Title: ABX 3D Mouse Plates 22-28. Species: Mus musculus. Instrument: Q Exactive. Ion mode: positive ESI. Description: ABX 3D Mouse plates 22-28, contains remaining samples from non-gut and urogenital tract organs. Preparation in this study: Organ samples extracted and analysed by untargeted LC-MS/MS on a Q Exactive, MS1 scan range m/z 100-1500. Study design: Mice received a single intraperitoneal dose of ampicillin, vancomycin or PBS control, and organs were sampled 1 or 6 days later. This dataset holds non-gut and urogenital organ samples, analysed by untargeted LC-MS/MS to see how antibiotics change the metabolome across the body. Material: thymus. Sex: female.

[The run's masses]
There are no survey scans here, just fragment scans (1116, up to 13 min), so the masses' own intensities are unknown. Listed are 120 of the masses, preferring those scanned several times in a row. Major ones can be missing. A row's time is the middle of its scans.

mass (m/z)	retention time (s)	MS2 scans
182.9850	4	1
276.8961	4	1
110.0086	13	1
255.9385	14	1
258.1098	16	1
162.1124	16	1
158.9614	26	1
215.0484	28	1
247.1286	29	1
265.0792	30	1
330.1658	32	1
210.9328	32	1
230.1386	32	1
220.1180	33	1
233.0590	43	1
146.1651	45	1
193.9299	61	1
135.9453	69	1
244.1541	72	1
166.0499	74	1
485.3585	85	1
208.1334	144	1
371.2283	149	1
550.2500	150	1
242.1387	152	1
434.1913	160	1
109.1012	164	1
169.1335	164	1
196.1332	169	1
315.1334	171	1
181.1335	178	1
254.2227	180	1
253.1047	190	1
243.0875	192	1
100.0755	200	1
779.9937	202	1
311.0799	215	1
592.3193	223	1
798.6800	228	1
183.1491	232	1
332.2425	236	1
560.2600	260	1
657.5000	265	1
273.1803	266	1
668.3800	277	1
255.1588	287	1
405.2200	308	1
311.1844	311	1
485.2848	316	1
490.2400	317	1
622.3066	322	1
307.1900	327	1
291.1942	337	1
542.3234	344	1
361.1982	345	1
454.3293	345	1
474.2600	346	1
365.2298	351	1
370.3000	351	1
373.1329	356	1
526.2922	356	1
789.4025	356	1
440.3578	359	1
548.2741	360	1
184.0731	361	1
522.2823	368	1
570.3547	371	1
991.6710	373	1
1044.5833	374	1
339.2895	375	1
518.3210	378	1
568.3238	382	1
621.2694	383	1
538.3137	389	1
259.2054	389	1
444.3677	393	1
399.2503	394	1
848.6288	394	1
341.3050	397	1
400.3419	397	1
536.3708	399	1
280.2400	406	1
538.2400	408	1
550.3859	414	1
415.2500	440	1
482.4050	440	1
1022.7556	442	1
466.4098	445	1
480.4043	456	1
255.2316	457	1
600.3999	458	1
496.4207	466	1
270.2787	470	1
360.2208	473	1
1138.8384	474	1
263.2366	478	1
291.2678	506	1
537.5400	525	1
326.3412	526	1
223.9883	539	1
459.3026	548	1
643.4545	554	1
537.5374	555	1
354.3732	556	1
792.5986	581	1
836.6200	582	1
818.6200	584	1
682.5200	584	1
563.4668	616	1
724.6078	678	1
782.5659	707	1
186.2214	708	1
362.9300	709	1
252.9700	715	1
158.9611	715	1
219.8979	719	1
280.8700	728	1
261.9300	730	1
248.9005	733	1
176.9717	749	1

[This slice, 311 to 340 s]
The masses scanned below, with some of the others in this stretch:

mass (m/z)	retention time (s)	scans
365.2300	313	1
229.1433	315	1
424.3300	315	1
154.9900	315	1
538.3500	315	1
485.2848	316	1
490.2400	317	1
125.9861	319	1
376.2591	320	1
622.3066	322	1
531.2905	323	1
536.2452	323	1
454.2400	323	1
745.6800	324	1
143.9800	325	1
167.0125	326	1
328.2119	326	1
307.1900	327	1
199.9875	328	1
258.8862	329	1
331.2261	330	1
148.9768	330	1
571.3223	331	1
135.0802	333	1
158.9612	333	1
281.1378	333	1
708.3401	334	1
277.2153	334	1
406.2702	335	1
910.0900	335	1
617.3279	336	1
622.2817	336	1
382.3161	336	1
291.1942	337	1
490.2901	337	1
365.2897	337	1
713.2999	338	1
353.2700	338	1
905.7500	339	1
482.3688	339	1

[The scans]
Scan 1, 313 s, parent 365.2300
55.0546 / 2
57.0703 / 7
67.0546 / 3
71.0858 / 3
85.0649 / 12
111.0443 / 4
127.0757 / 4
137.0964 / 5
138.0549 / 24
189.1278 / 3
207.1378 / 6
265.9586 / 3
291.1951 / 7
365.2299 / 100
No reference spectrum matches. Formula: undetermined. Small ions: 138.0549 C7H8NO2+, 137.0964 C9H13O+, 127.0757 C7H11O2+, 111.0443 C6H7O2+, 85.0649 C5H9O+, 71.0858 C5H11+, 67.0546 C5H7+, 57.0703 C4H9+, 55.0546 C4H7+.

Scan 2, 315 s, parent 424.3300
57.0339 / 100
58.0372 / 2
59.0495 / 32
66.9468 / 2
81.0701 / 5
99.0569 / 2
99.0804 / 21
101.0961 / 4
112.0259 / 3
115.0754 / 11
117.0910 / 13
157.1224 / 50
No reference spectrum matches. Formula: undetermined. Small ions: 157.1224 C9H17O2+, 117.0910 C6H13O2+, 115.0754 C6H11O2+, 99.0804 C6H11O+, 59.0495 C3H7O+, 57.0339 C3H5O+.

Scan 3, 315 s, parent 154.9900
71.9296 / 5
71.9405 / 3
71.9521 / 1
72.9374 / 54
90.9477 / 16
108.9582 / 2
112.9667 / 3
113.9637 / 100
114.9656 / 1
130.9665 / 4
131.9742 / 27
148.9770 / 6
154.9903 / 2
Likely inorganic or metal-containing ion. Estimated probability 0.80.

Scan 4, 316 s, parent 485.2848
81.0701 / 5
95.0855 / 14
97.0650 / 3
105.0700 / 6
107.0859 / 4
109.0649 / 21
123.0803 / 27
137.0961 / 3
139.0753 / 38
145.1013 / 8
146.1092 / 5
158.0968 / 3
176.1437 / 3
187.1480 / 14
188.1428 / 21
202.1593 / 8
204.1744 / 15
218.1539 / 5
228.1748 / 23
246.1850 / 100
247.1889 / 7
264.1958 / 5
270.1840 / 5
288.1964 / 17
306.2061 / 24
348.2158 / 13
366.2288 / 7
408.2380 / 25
Ion C24H41N2O8+, likely [M+NH4]+ of C24H37NO8; structure open. Estimated probability 0.78.
Assigned peaks: 81.0701 C6H9+ | 95.0855 C7H11+ | 105.0700 C8H9+ | 107.0859 C8H11+ | 109.0649 C7H9O+ | 123.0803 C8H11O+ | 139.0753 C8H11O2+ | 145.1013 C11H13+ | 187.1480 C14H19+ | 188.1428 C13H18N+ | 202.1593 C14H20N+ | 204.1744 C14H22N+ | 218.1539 C14H20NO+ | 228.1748 C16H22N+ | 246.1850 C16H24NO+ | 264.1958 C16H26NO2+ | 288.1964 C18H26NO2+ | 306.2061 C18H28NO3+ | 348.2158 C20H30NO4+ | 366.2288 C20H32NO5+ | 408.2380 C22H34NO6+

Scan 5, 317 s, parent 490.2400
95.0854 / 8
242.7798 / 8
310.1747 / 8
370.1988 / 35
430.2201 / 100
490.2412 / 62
Appears at about the same time as scan 4, and the two masses fit one molecule, C24H37NO8, as [M+NH4]+ there and [M+Na]+ here. That would make the ion C24H37NNaO8+.
Assigned peaks: 95.0854 C7H11+ | 370.1988 C20H29NNaO4+ | 430.2201 C22H33NNaO6+ | 490.2412 C24H37NNaO8+ (precursor)

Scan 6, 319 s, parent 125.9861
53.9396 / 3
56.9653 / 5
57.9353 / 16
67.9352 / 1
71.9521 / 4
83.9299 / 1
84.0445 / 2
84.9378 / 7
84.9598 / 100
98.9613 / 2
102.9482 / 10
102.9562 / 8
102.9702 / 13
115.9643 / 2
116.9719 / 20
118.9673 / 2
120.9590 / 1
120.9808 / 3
Likely inorganic or metal-containing ion. Estimated probability 0.80.

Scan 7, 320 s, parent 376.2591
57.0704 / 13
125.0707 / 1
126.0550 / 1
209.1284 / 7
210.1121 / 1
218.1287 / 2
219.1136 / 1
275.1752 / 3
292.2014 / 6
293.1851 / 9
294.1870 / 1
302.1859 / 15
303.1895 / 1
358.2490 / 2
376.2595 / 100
Likely CC(C)(C)C(=O)Nc1cc(NC(=O)C(C)(C)C)cc(NC(=O)C(C)(C)C)c1 (C21H33N3O3, [M+H]+). Estimated probability 0.75. Class: Benzene and substituted derivatives.
Possible structures for C21H33N3O3 [M+H]+ (probability): CC(C)(C)C(=O)Nc1cc(NC(=O)C(C)(C)C)cc(NC(=O)C(C)(C)C)c1 75% | none of these 25%
Assigned peaks: 57.0704 C4H9+ (piece *C(C)(C)C) | 126.0550 C6H8NO2+ | 209.1284 C11H17N2O2+ | 210.1121 C11H16NO3+ | 218.1287 C12H16N3O+ | 219.1136 C12H15N2O2+ | 275.1752 C16H23N2O2+ (piece *c1cc(NC(=O)C(C)(C)C)cc(NC(=O)C(C)(C)C)c1) | 292.2014 C16H26N3O2+ (piece *Nc1cc(NC(=O)C(C)(C)C)cc(NC(=O)C(C)(C)C)c1) | 293.1851 C16H25N2O3+ | 302.1859 C17H24N3O2+ | 358.2490 C21H32N3O2+ | 376.2595 C21H34N3O3+ (precursor)

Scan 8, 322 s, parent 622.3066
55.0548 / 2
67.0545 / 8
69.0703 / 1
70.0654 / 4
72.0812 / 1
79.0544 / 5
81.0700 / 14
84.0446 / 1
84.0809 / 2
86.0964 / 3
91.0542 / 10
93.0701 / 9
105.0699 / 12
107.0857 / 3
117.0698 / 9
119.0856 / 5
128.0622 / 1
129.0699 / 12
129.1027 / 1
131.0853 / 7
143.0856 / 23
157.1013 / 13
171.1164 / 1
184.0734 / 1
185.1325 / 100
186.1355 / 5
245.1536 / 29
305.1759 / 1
Ion formula probably C28H48NO14+. Estimated probability 0.76. Class: Prenol lipids.
Possible structures for C28H44O14 [M+NH4]+ (probability): C=C(C(=O)OC)C1CCC2(C)C(OC3OC(CO)C(O)C(O)C3O)CCC(=C)C2C1OC1OC(CO)C(O)C(O)C1O (in silico) 7% | C=C(C(=O)OC)C1CCC2(C)C(OC3OC(CO)C(OC4OC(CO)C(O)C(O)C4O)C(O)C3O)CCC(=C)C2C1O (in silico) 3% | none of these 90%
Assigned peaks: 67.0545 C5H7+ | 79.0544 C6H7+ | 81.0700 C6H9+ | 91.0542 C7H7+ | 93.0701 C7H9+ | 105.0699 C8H9+ | 117.0698 C9H9+ | 119.0856 C9H11+ | 129.0699 C10H9+ | 131.0853 C10H11+ | 143.0856 C11H11+ | 157.1013 C12H13+ | 185.1325 C14H17+ | 245.1536 C16H21O2+

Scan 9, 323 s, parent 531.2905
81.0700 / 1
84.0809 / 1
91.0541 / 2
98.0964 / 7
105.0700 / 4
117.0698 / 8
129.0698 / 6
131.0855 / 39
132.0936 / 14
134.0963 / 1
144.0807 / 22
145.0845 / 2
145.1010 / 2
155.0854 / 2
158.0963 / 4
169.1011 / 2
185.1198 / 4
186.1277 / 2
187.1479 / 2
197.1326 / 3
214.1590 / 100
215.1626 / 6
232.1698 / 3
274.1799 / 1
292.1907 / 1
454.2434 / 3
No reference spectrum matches. Candidate ion formulas, none certain: C25H43N2O10+, score 0.53. Under C25H43N2O10+: assigned ions: 214.1590 C15H20N+, 144.0807 C10H10N+, 131.0855 C10H11+, 129.0698 C10H9+, 117.0698 C9H9+, 98.0964 C6H12N+.

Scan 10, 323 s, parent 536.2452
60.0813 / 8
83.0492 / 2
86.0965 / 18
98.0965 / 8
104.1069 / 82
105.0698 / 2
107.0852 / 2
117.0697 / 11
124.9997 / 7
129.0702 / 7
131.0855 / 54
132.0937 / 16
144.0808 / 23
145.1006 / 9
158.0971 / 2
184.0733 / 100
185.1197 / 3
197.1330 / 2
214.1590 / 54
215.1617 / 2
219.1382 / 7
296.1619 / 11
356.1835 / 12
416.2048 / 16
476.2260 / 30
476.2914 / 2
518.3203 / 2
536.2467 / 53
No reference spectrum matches. Candidate ion formulas, none certain: C25H39NNaO10+, score 0.19. Precursor loses C6H12O6 to 356.1835. Small ions: 145.1006 C11H13+, 144.0808 C10H10N+, 131.0855 C10H11+, 129.0702 C10H9+, 117.0697 C9H9+, 104.1069 C5H14NO+, 98.0965 C6H12N+, 86.0965 C5H12N+, 60.0813 C3H10N+.

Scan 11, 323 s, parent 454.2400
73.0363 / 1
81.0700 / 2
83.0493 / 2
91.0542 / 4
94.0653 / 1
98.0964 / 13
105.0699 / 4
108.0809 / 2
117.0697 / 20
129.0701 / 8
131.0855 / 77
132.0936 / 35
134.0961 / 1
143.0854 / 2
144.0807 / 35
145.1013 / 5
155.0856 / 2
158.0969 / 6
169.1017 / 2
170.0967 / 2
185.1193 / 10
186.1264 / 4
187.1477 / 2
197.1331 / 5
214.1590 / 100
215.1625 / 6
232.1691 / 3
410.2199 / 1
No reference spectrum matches. Candidate ion formulas, none certain: C27H36NO3S+, score 0.25. Small ions: 158.0969 C11H12N+, 145.1013 C11H13+, 144.0807 C10H10N+, 131.0855 C10H11+, 129.0701 C10H9+, 117.0697 C9H9+, 98.0964 C6H12N+.

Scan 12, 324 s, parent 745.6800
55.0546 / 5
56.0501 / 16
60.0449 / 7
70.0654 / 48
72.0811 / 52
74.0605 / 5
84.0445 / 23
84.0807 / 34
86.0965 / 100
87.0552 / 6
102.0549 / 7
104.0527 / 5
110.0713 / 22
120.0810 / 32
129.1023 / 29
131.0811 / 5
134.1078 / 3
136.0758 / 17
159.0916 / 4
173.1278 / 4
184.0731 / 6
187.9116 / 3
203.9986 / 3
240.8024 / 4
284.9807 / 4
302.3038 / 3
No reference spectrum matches. Candidate ion formulas, none certain: C47H89N2O4+, score 0.26. Small ions: 136.0758 C8H10NO+, 129.1023 C6H13N2O+, 120.0810 C8H10N+, 110.0713 C5H8N3+, 102.0549 C4H8NO2+, 87.0552 C3H7N2O+, 86.0965 C5H12N+, 84.0807 C5H10N+, 84.0445 C4H6NO+, 72.0811 C4H10N+, 70.0654 C4H8N+, 60.0449 C2H6NO+, 56.0501 C3H6N+.

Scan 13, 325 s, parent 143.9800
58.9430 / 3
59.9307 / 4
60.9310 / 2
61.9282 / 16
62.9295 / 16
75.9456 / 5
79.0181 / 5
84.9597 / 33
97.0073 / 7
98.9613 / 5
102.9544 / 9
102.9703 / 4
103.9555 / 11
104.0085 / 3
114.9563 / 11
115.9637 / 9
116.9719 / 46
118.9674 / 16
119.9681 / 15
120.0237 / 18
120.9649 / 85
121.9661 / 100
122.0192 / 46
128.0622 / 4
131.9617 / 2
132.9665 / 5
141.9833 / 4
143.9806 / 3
Likely inorganic or metal-containing ion. Estimated probability 0.80.

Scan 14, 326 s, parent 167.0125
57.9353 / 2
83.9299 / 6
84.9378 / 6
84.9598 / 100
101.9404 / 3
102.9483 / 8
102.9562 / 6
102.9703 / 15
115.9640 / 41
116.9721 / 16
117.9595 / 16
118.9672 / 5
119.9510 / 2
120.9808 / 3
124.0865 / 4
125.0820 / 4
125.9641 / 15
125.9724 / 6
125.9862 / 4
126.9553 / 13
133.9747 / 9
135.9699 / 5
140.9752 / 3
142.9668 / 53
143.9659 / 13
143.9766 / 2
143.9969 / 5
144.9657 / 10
Likely inorganic or metal-containing ion. Estimated probability 0.80.

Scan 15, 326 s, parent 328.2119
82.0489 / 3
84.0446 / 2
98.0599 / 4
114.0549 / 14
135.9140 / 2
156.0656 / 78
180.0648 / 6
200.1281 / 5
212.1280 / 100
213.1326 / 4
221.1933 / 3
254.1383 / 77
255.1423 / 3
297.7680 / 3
Ion formula probably C17H30NO5+. Estimated probability 0.60.
Assigned peaks: 98.0599 C5H8NO+ | 114.0549 C5H8NO2+ | 156.0656 C7H10NO3+ | 180.0648 C9H10NO3+ | 200.1281 C10H18NO3+ | 212.1280 C11H18NO3+ | 254.1383 C13H20NO4+

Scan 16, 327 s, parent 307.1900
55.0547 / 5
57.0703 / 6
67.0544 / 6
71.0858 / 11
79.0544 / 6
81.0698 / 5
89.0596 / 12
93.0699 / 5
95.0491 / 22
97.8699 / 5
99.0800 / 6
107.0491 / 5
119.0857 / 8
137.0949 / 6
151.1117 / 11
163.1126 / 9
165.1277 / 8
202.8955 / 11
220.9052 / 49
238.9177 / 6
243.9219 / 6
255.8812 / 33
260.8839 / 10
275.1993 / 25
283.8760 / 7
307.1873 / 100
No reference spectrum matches. Formula: undetermined. Small ions: 165.1277 C11H17O+, 151.1117 C10H15O+, 119.0857 C9H11+, 107.0491 C7H7O+, 95.0491 C6H7O+, 93.0699 C7H9+, 89.0596 C4H9O2+, 81.0698 C6H9+, 79.0544 C6H7+, 71.0858 C5H11+, 67.0544 C5H7+, 57.0703 C4H9+, 55.0547 C4H7+.

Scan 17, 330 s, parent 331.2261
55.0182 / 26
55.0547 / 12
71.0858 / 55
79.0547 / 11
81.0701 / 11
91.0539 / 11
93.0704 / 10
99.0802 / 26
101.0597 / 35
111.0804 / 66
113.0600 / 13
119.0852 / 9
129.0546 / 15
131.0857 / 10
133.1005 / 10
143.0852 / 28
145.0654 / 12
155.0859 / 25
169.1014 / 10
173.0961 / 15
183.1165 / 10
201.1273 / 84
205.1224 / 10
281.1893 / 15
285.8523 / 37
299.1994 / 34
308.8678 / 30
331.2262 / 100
The ion is C21H31O3+. Estimated probability 1.00.
Assigned peaks: 55.0182 C3H3O+ | 55.0547 C4H7+ | 71.0858 C5H11+ | 79.0547 C6H7+ | 81.0701 C6H9+ | 91.0539 C7H7+ | 93.0704 C7H9+ | 99.0802 C6H11O+ | 101.0597 C5H9O2+ | 111.0804 C7H11O+ | 113.0600 C6H9O2+ | 119.0852 C9H11+ | 129.0546 C6H9O3+ | 131.0857 C10H11+ | 133.1005 C10H13+ | 143.0852 C11H11+ | 145.0654 C10H9O+ | 155.0859 C12H11+ | 169.1014 C13H13+ | 173.0961 C12H13O+ | 183.1165 C14H15+ | 201.1273 C14H17O+ | 205.1224 C13H17O2+ | 281.1893 C20H25O+ | 299.1994 C20H27O2+ | 331.2262 C21H31O3+ (precursor)

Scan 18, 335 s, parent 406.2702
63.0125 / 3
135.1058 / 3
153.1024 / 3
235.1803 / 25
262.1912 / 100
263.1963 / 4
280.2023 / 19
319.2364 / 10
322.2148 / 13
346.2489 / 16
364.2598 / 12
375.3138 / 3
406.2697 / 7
The ion is C22H36N3O4+. Estimated probability 0.99.
Assigned peaks: 235.1803 C14H23N2O+ | 262.1912 C15H24N3O+ | 280.2023 C15H26N3O2+ | 322.2148 C19H30O4+• | 346.2489 C20H32N3O2+ | 364.2598 C20H34N3O3+ | 406.2697 C22H36N3O4+ (precursor)

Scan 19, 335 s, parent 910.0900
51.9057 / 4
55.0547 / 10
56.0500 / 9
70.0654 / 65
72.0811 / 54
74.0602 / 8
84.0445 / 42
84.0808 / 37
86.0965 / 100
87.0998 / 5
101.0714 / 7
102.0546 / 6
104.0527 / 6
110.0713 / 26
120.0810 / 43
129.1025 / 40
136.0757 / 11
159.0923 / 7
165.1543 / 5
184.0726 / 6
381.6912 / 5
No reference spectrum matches. Formula: undetermined. Small ions: 159.0923 C10H11N2+, 136.0757 C8H10NO+, 129.1025 C6H13N2O+, 120.0810 C8H10N+, 110.0713 C5H8N3+, 102.0546 C4H8NO2+, 101.0714 C4H9N2O+, 86.0965 C5H12N+, 84.0808 C5H10N+, 84.0445 C4H6NO+, 74.0602 C3H8NO+, 72.0811 C4H10N+, 70.0654 C4H8N+, 56.0500 C3H6N+, 55.0547 C4H7+.

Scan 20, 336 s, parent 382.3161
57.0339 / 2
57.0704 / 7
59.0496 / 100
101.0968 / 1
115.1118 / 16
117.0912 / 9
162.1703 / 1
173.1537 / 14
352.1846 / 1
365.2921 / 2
Ion C19H44NO6+, likely [M+NH4]+ of C19H40O6; structure open. Estimated probability 0.98. Class: Organooxygen compounds.
Possible structures for C19H40O6 [M+NH4]+ (probability): 5,8,11,14-tetramethyl-4,7,10,13,16-pentaoxaicosan-2-ol, CCCCOCC(C)OCC(C)OCC(C)OCC(C)OCC(C)O 21% | CCCCOC(C)COC(C)COC(C)COC(C)COC(C)CO 10% | CC(C)COC(C)COC(C)COC(C)COC(C)COC(C)CO 6% | none of these 63%
Assigned peaks: 57.0704 C4H9+ | 59.0496 C3H7O+ | 115.1118 C7H15O+ | 117.0912 C6H13O2+ | 173.1537 C10H21O2+

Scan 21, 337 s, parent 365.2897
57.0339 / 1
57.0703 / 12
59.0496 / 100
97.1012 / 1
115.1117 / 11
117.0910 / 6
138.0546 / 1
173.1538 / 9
Elutes with scan 20, and the two masses fit one molecule, C19H40O6, as [M+NH4]+ there and [M+H]+ here. That would make the ion C19H41O6+.
Possible structures for C19H40O6 [M+H]+ (probability): 5,8,11,14-tetramethyl-4,7,10,13,16-pentaoxaicosan-2-ol, CCCCOCC(C)OCC(C)OCC(C)OCC(C)OCC(C)O 8% | CCCCOC(C)COC(C)COC(C)COC(C)COC(C)CO 6% | none of these 86%
Assigned peaks: 57.0703 C4H9+ | 59.0496 C3H7O+ | 115.1117 C7H15O+ | 117.0910 C6H13O2+ | 173.1538 C10H21O2+

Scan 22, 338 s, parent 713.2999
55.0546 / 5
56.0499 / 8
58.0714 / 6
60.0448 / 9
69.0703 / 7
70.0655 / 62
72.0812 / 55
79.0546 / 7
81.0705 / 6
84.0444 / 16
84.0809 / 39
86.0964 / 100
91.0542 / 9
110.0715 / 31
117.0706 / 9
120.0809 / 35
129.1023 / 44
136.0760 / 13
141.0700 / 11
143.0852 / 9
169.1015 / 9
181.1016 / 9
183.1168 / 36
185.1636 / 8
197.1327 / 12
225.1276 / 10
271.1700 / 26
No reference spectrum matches. Formula: undetermined. Small ions: 169.1015 C13H13+, 143.0852 C11H11+, 141.0700 C11H9+, 136.0760 C8H10NO+, 129.1023 C6H13N2O+, 120.0809 C8H10N+, 110.0715 C5H8N3+, 91.0542 C7H7+, 86.0964 C5H12N+, 84.0809 C5H10N+, 84.0444 C4H6NO+, 81.0705 C6H9+, 79.0546 C6H7+, 72.0812 C4H10N+, 70.0655 C4H8N+, 69.0703 C5H9+, 60.0448 C2H6NO+, 56.0499 C3H6N+, 55.0546 C4H7+.

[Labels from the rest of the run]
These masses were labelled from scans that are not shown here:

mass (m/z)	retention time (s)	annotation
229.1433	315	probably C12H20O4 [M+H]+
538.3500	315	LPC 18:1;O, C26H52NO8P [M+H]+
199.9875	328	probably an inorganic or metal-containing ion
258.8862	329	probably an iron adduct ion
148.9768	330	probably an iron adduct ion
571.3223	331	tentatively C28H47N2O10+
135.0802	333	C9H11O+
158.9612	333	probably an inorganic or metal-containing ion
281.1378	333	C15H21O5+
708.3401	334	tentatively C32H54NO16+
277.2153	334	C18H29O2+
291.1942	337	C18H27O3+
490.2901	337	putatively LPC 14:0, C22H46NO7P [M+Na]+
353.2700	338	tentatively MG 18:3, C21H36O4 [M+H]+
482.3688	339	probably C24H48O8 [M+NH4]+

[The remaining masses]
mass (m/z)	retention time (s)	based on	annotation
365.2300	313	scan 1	unknown
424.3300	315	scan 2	unknown
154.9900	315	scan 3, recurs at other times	probably an inorganic or metal-containing ion (perhaps background, or a peak's tail)
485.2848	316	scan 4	probably C24H37NO8 [M+NH4]+
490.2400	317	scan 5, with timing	probably [M+Na]+ of the molecule that gives 485.2848 (C24H37NO8)
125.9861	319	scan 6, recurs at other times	probably an inorganic or metal-containing ion (perhaps background, or a peak's tail)
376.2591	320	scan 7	likely CC(C)(C)C(=O)Nc1cc(NC(=O)C(C)(C)C)cc(NC(=O)C(C)(C)C)c1, C21H33N3O3 [M+H]+, usually a lab contaminant
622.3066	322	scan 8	tentatively C28H48NO14+
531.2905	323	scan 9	unknown
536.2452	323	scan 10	unknown
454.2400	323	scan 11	unknown
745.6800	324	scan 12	unknown
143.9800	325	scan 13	probably an inorganic or metal-containing ion
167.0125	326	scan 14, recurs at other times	probably an inorganic or metal-containing ion (perhaps background, or a peak's tail)
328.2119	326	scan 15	tentatively C17H30NO5+
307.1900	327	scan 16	unknown
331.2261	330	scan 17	C21H31O3+
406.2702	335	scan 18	C22H36N3O4+
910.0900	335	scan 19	unknown
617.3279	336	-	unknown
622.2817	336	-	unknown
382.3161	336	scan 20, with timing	probably [M+NH4]+ of the molecule that gives 365.2897 (C19H40O6)
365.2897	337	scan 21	probably C19H40O6 [M+H]+
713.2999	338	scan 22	unknown
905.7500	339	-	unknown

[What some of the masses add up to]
- At 316 s, 2 masses probably come from one molecule, C24H37NO8: 485.2848 [M+NH4]+ and 490.2400 [M+Na]+.
- At 337 s, 2 masses probably come from one molecule, C19H40O6: 365.2897 [M+H]+ and 382.3161 [M+NH4]+.